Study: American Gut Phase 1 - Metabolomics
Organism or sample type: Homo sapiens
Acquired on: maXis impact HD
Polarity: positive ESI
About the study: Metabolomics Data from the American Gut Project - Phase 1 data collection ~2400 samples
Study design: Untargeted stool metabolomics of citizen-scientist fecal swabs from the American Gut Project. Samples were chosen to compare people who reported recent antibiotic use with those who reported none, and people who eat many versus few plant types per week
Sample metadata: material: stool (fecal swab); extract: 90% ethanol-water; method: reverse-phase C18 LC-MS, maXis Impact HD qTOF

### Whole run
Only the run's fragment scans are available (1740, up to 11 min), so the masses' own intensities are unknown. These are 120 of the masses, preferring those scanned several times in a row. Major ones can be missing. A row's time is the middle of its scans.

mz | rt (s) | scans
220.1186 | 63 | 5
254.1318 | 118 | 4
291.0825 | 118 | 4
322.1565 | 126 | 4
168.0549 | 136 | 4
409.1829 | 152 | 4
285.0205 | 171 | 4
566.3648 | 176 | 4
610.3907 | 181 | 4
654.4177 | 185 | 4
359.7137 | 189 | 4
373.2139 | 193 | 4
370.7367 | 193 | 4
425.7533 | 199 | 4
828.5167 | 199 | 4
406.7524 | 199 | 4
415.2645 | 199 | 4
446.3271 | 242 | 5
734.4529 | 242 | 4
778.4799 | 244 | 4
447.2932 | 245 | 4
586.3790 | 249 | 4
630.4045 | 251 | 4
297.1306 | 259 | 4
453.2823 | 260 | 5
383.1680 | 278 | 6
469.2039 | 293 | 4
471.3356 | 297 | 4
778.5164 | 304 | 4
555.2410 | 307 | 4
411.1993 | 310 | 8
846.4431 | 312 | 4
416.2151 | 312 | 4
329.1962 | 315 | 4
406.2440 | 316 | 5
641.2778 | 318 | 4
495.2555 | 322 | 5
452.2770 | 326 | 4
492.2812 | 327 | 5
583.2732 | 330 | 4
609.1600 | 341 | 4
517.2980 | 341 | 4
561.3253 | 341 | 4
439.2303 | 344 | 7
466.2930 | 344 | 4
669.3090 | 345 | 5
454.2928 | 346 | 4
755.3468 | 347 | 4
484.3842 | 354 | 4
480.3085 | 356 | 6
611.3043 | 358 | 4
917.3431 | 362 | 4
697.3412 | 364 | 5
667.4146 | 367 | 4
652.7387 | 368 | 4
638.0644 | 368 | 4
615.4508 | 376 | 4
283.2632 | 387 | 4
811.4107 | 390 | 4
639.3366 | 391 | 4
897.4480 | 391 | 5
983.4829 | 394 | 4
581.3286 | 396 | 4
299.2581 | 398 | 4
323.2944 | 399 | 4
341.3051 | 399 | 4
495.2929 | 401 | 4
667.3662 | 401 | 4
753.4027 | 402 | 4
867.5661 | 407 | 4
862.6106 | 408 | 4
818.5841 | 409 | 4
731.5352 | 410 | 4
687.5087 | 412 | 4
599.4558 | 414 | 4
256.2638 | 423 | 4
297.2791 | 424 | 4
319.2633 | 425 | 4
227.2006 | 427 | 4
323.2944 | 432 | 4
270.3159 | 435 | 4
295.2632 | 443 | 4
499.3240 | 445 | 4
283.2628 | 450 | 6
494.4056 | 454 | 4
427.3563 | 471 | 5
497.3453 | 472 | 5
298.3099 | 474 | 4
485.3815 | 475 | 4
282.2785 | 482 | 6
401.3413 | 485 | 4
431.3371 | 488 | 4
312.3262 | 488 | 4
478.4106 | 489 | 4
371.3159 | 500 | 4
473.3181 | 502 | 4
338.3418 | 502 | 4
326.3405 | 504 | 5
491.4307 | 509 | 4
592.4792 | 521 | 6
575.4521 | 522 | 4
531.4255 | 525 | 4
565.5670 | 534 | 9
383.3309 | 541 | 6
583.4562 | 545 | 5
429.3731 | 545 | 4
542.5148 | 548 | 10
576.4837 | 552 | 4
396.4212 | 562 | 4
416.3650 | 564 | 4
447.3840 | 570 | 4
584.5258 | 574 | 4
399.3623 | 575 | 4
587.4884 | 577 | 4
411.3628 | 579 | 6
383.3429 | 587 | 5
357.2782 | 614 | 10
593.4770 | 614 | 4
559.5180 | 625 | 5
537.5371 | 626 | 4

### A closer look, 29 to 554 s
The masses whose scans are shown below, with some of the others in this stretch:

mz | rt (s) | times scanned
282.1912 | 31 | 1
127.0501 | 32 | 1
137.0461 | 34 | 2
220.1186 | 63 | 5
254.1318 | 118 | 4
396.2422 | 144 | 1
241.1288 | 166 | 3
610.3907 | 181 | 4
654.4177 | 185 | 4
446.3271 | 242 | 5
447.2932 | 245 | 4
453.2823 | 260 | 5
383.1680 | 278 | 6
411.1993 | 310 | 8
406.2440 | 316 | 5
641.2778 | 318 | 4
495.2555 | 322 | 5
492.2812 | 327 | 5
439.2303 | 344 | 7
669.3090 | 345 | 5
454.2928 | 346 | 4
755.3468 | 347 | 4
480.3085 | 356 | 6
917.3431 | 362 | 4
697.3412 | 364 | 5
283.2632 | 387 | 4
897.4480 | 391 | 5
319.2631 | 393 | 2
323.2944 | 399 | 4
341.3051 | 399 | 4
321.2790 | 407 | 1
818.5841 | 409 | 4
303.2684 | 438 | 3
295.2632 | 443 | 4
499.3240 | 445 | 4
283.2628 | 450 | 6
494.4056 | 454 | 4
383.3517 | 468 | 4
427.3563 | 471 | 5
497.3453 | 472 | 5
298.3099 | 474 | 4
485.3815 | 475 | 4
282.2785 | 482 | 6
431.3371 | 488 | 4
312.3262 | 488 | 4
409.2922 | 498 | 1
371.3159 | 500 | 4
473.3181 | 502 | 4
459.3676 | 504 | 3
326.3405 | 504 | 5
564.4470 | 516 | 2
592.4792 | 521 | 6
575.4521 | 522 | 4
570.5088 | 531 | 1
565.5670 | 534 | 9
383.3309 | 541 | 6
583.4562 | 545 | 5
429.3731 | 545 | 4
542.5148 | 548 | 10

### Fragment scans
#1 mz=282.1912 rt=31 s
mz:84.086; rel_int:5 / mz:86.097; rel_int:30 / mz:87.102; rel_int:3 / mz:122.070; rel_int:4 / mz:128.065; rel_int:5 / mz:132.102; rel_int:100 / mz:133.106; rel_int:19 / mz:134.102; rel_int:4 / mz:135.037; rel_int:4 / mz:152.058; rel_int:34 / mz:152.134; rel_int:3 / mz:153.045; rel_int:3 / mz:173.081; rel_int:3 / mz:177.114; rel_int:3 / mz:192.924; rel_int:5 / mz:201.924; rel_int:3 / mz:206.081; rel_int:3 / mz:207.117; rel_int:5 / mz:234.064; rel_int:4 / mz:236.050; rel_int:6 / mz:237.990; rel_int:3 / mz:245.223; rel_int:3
Likely formula C12H27NO6 ([M+H]+, ion C12H28NO6+). This scan alone may not settle the call. (p = 0.71).
Fragment ions: 132.102 C6H14NO2+; 86.097 C5H12N+
Structure candidates for C12H27NO6 [M+H]+, most likely first: OCCOCCOCCOCCN(CCO)CCO 0.12; OCCOCCNCCOCCOCCOCCO 0.04; something else 0.84

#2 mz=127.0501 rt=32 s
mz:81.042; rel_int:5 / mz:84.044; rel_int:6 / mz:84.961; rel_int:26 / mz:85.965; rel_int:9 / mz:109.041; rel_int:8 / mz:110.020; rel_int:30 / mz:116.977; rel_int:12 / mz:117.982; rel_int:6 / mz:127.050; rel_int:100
The ion is C5H7N2O2+.

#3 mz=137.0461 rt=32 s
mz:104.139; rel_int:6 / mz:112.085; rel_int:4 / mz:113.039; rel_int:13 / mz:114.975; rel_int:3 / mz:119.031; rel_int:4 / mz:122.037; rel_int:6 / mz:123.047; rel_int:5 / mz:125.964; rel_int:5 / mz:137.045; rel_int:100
Tentative composition C5H5N4O+. This scan alone may not settle the call.

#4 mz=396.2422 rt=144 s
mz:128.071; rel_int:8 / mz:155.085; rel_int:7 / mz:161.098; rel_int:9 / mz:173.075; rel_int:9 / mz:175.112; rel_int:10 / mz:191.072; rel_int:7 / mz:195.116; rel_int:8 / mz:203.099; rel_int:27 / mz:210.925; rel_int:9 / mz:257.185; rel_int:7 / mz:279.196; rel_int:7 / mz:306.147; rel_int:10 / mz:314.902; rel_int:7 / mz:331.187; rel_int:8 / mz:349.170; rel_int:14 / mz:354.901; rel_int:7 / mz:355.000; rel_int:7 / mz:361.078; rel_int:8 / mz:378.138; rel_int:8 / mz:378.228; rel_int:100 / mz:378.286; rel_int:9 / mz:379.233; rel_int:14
Low-mass fragments fit 155.085 C12H11+, 128.071 C6H10NO2+.

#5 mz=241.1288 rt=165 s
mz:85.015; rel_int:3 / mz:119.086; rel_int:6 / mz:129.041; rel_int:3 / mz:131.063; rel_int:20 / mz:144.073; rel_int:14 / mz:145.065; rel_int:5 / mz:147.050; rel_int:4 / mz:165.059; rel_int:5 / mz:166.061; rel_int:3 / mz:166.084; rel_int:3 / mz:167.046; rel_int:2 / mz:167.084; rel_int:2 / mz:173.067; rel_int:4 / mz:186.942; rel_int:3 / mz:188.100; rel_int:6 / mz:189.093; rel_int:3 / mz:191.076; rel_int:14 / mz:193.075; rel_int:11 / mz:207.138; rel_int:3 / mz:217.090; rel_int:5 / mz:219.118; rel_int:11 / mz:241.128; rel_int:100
Losses from the precursor: C5H8 to 173.067.

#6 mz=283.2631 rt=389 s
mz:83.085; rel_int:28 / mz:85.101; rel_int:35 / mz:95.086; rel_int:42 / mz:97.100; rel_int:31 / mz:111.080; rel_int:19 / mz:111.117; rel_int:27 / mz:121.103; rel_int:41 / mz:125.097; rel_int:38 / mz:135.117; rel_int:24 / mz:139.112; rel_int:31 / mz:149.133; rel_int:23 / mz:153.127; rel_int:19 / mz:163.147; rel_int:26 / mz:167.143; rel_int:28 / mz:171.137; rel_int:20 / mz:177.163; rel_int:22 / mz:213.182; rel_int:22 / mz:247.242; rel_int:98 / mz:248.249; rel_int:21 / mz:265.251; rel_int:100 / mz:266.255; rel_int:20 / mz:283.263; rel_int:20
The ion is C18H35O2+. (p = 1.00).
Fragment ions: 283.263 precursor; 265.251 C18H33O+; 247.242 C18H31+; 171.137 C10H19O2+; 167.143 C11H19O+; 153.127 C10H17O+; 149.133 C11H17+; 139.112 C9H15O+; 135.117 C10H15+; 125.097 C8H13O+; 111.117 C8H15+; 111.080 C7H11O+; 97.100 C7H13+; 95.086 C7H11+; 85.101 C6H13+; 83.085 C6H11+

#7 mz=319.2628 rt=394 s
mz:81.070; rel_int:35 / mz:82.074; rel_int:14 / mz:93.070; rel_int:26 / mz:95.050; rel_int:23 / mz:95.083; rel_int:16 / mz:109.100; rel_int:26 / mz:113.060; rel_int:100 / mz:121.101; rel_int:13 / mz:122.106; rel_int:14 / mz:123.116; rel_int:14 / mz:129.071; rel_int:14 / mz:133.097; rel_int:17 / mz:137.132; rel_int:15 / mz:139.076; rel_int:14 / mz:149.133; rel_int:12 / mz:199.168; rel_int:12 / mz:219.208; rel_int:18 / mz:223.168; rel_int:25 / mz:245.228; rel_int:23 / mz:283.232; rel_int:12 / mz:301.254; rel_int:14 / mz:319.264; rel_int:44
The ion is C21H35O2+. (p = 0.99).
Fragment ions: 319.264 precursor; 223.168 C14H23O2+; 199.168 C12H23O2+; 137.132 C10H17+; 123.116 C9H15+; 121.101 C9H13+; 113.060 C6H9O2+; 109.100 C8H13+; 93.070 C7H9+; 81.070 C6H9+

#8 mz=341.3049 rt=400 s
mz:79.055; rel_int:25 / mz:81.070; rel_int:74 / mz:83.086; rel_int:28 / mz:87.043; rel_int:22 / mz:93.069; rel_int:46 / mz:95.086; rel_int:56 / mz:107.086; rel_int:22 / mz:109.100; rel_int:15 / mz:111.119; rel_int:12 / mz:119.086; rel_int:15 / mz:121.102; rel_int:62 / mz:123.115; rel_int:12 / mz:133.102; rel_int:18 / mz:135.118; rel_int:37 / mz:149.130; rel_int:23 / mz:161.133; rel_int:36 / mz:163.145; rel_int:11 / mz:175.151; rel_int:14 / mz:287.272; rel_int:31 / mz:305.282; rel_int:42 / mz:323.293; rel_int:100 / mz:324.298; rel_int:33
The ion is C21H41O3+. (p = 1.00).
Fragment ions: 323.293 C21H39O2+; 305.282 C21H37O+; 287.272 C21H35+; 161.133 C12H17+; 135.118 C10H15+; 121.102 C9H13+; 119.086 C9H11+; 107.086 C8H11+; 95.086 C7H11+; 93.069 C7H9+; 81.070 C6H9+

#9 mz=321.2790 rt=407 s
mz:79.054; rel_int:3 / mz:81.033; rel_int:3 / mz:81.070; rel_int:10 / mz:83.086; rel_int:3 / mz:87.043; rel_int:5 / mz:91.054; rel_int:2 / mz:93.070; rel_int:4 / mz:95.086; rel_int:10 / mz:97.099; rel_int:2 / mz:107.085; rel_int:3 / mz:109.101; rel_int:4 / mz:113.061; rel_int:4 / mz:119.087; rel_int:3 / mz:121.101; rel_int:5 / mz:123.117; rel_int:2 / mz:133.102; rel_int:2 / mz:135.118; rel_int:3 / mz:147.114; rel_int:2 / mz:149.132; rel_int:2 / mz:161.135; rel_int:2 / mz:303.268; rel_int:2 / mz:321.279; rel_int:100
The ion is C21H37O2+. (p = 1.00).
Fragment ions: 321.279 precursor; 303.268 C21H35O+; 149.132 C11H17+; 123.117 C9H15+; 121.101 C9H13+; 109.101 C8H13+; 107.085 C8H11+; 95.086 C7H11+; 93.070 C7H9+; 91.054 C7H7+; 87.043 C4H7O2+; 83.086 C6H11+; 81.070 C6H9+; 81.033 C5H5O+; 79.054 C6H7+

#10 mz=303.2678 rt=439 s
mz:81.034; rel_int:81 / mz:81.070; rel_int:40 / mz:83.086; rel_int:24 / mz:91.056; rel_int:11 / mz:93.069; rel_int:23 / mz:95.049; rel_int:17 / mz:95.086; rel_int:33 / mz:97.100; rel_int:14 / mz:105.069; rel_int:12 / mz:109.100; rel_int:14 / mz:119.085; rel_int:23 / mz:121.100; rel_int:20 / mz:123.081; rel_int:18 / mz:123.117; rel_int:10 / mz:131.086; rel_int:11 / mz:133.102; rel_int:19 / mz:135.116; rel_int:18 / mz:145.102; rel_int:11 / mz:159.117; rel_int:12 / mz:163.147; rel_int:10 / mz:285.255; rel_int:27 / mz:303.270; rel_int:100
The ion is C21H35O+. (p = 1.00).
Fragment ions: 303.270 precursor; 163.147 C12H19+; 159.117 C12H15+; 145.102 C11H13+; 135.116 C10H15+; 131.086 C10H11+; 123.117 C9H15+; 123.081 C8H11O+; 121.100 C9H13+; 119.085 C9H11+; 109.100 C8H13+; 105.069 C8H9+; 97.100 C7H13+; 95.086 C7H11+; 95.049 C6H7O+; 93.069 C7H9+; 83.086 C6H11+; 81.070 C6H9+; 81.034 C5H5O+
Structure candidates for C21H34O [M+H]+, most likely first: 2-[(8Z,11Z)-heptadeca-8,11-dienyl]furan, CCCCCC=CCC=CCCCCCCCc1ccco1 0.11; something else 0.89

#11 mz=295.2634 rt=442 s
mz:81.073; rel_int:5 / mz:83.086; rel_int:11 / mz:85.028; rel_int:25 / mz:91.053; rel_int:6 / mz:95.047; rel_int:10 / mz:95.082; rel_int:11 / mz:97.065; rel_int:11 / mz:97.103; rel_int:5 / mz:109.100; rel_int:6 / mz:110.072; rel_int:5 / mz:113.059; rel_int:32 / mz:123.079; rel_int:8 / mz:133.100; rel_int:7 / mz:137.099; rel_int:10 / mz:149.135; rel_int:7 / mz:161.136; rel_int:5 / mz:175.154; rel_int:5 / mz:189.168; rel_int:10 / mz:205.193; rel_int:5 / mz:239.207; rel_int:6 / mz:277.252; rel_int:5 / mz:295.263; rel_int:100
The ion is C19H35O2+. (p = 0.99).
Fragment ions: 295.263 precursor; 277.252 C19H33O+; 113.059 C6H9O2+; 97.065 C6H9O+; 91.053 C7H7+; 85.028 C4H5O2+; 83.086 C6H11+

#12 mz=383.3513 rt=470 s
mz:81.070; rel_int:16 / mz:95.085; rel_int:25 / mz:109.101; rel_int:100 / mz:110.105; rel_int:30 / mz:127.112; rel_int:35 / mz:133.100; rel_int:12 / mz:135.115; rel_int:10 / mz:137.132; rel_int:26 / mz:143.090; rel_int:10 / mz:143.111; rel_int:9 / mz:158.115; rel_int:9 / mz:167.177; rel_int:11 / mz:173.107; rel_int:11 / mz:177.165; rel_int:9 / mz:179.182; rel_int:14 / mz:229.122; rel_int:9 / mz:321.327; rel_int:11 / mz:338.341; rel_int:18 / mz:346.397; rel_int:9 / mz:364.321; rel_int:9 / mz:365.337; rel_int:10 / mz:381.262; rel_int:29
The ion is C24H47O3+. (p = 0.96).
Fragment ions: 137.132 C10H17+; 127.112 C8H15O+; 109.101 C8H13+; 95.085 C7H11+; 81.070 C6H9+

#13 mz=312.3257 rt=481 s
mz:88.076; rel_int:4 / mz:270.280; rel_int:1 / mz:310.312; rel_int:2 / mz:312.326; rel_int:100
The ion is C20H42NO+. (p = 0.98).
Fragment ions: 312.326 precursor; 88.076 C4H10NO+

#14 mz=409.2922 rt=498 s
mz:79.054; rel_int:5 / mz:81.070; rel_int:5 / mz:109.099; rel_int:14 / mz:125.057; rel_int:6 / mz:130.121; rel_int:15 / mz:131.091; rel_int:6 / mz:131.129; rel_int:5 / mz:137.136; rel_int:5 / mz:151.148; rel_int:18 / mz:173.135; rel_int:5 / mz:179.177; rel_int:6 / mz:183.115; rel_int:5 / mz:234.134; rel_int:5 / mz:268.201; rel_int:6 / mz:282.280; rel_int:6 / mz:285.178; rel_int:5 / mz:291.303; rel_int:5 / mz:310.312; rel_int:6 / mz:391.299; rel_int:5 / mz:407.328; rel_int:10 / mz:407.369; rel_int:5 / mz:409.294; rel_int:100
Low-mass fragments fit 151.148 C11H19+, 131.129 C5H15N4+, 81.070 C6H9+, 79.054 C6H7+.

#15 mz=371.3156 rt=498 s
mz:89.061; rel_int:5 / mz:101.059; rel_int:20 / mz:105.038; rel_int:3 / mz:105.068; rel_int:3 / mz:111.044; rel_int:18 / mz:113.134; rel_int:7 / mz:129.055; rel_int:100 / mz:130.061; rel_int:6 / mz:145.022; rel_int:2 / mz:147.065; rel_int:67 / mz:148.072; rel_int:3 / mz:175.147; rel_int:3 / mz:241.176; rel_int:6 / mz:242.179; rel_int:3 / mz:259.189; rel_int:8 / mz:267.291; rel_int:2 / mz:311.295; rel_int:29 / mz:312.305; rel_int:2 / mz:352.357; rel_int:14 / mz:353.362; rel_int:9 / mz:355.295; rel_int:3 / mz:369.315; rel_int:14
Tentative: Di(2-ethylhexyl) adipate (C22H42O4, [M+H]+), CCCCC(CC)COC(=O)CCCCC(=O)OCC(CC)CCCC, or a close isomer.
Fragment ions: 259.189 C14H27O4+; 147.065 C6H11O4+; 129.055 C6H9O3+; 111.044 C6H7O2+; 101.059 C5H9O2+

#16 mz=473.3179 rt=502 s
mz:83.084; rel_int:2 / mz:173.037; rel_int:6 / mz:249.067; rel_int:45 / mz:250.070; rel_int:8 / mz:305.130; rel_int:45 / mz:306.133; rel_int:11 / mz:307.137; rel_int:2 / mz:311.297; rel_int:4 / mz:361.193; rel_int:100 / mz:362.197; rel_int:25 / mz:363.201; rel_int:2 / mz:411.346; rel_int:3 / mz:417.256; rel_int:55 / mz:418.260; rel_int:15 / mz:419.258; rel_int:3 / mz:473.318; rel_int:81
Likely formula C29H45O3P ([M+H]+, ion C29H46O3P+). (p = 0.94). Class: Benzene and substituted derivatives.
Fragment ions: 473.318 precursor; 417.256 C25H38O3P+; 361.193 C21H30O3P+; 305.130 C17H22O3P+; 249.067 C13H14O3P+; 173.037 C7H10O3P+
Structure candidates for C29H45O3P [M+H]+, most likely first: CC(C)(C)c1ccc(OP(C)(=O)Oc2ccc(C(C)(C)C)cc2C(C)(C)C)c(C(C)(C)C)c1 0.25; bis(2,4-ditert-butylphenyl) methyl phosphite, COP(Oc1ccc(C(C)(C)C)cc1C(C)(C)C)Oc1ccc(C(C)(C)C)cc1C(C)(C)C 0.14; Cc1cc(C(C)(C)C)c(OP(O)Oc2ccc(C(C)(C)C)cc2C(C)(C)C)c(C(C)(C)C)c1 0.11; something else 0.50

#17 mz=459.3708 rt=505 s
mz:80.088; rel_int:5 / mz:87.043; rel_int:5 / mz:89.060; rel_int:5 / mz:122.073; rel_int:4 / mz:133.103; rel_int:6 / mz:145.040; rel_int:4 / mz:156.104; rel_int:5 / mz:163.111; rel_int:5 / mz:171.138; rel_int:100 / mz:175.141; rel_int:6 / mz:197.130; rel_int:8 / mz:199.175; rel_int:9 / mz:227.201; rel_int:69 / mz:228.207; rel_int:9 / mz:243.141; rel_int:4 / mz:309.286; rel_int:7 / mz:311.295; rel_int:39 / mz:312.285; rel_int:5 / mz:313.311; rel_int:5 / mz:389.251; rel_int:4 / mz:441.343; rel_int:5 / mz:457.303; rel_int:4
Likely formula C26H50O6 ([M+H]+, ion C26H51O6+). (p = 0.91).
Fragment ions: 313.311 C20H41O2+; 311.295 C20H39O2+; 227.201 C14H27O2+; 171.138 C10H19O2+; 163.111 C11H15O+

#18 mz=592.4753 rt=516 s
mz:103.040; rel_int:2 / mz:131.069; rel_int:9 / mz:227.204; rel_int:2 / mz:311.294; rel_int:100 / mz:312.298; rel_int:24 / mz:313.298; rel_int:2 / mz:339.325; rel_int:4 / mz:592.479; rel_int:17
The ion is C32H66NO8+. (p = 0.99).
Fragment ions: 592.479 precursor; 339.325 C22H43O2+; 311.294 C20H39O2+
Structure candidates, most likely first: CCCCCCCCCCCCCCCCCC(=O)OCCOCCOCCOCCOCCOCCOCCN as [M+H]+ 0.21; CCCCCCCCCCCCCCCCCC(=O)OCCOCCOCCOCCOCC(=O)OC(C)(C)C as [M+NH4]+ 0.14; C=COCCOCCOCCOCCOCCOCCOC(=O)CCCCCCCCCCCCCCCCC as [M+NH4]+ 0.14; something else 0.51

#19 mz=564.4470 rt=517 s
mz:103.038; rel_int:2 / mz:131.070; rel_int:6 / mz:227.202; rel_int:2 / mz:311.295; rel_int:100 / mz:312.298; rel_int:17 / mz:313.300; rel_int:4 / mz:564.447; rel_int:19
Likely formula C30H58O8 ([M+NH4]+, ion C30H62NO8+). (p = 0.98).
Fragment ions: 564.447 precursor; 311.295 C20H39O2+; 131.070 C6H11O3+
Structure candidates for C30H58O8 [M+NH4]+, most likely first: CCCCCCCCCCCCCCCCCC(=O)OCCOCCOCCOCCOCC(=O)OCC (in silico) 0.14; CCCCCCCCCCCCCCCCCC(=O)OCCOCCOCCOCCOCCC(=O)OC 0.07; something else 0.79

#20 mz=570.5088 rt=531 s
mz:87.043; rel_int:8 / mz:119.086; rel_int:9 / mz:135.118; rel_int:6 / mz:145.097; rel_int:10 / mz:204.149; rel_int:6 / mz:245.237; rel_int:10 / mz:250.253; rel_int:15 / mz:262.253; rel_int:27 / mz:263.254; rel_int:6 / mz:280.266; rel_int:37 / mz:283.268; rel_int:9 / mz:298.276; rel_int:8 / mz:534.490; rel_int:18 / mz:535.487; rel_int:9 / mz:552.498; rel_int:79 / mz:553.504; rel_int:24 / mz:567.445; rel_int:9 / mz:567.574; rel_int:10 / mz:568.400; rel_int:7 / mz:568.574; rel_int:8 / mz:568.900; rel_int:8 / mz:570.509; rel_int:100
The ion is C34H68NO5+. (p = 0.96).
Fragment ions: 570.509 precursor; 552.498 C34H66NO4+; 534.490 C34H64NO3+; 262.253 C18H32N+; 250.253 C17H32N+; 119.086 C9H11+

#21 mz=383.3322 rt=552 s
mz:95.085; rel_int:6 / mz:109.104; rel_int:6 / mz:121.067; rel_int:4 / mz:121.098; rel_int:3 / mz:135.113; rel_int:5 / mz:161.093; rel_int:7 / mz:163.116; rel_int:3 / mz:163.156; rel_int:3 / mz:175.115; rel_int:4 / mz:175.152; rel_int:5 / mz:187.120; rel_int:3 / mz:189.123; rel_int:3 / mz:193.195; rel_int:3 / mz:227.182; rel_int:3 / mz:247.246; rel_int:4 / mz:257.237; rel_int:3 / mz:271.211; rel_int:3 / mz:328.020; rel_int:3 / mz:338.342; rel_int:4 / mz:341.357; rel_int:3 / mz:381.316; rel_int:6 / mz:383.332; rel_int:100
The ion is C27H43O+. This scan alone may not settle the call.

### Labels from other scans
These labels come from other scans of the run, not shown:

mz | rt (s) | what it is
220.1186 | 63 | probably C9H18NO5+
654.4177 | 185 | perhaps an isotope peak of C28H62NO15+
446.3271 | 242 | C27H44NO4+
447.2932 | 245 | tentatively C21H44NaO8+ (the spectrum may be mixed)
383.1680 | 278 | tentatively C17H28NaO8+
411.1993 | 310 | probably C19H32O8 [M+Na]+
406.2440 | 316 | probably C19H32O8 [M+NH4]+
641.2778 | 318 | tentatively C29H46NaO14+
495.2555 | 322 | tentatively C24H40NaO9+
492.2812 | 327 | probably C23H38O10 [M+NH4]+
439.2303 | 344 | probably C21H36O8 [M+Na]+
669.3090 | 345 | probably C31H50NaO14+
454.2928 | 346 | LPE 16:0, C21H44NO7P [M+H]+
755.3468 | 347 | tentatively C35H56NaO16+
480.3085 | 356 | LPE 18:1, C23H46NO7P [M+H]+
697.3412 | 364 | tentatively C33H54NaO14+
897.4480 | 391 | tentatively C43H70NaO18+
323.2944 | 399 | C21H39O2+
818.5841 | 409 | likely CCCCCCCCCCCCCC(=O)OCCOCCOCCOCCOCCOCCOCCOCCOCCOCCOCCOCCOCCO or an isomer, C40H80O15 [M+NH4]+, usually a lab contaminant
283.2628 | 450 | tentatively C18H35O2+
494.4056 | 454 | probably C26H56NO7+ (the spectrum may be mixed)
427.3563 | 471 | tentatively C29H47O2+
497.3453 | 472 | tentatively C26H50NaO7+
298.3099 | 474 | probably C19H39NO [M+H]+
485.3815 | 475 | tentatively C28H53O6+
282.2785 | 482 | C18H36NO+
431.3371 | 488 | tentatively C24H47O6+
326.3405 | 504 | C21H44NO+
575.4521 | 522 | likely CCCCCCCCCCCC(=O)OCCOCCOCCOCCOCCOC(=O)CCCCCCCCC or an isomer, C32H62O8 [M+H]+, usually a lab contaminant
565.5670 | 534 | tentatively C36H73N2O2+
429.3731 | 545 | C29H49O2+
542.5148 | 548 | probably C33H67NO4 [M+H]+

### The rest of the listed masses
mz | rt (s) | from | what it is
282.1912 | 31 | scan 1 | probably C12H27NO6 [M+H]+
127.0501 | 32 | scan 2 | probably C5H7N2O2+
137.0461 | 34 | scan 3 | tentatively C5H5N4O+
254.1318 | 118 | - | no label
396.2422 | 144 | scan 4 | no label
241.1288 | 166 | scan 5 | no label
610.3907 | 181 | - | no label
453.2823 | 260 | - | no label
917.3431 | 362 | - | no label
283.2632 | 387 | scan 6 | C18H35O2+
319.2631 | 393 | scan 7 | C21H35O2+
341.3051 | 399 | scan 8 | C21H41O3+
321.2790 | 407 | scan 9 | C21H37O2+
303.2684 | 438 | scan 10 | C21H35O+
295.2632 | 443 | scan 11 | C19H35O2+
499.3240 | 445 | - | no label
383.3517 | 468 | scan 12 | C24H47O3+
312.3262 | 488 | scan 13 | C20H42NO+
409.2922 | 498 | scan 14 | no label
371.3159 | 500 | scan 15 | tentatively Di(2-ethylhexyl) adipate or an isomer, C22H42O4 [M+H]+, usually a lab contaminant
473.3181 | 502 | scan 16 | probably C29H45O3P [M+H]+
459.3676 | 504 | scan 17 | probably C26H50O6 [M+H]+
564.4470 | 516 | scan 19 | probably C30H58O8 [M+NH4]+
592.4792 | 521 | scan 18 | C32H66NO8+
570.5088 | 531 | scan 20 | C34H68NO5+
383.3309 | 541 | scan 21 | probably C27H43O+
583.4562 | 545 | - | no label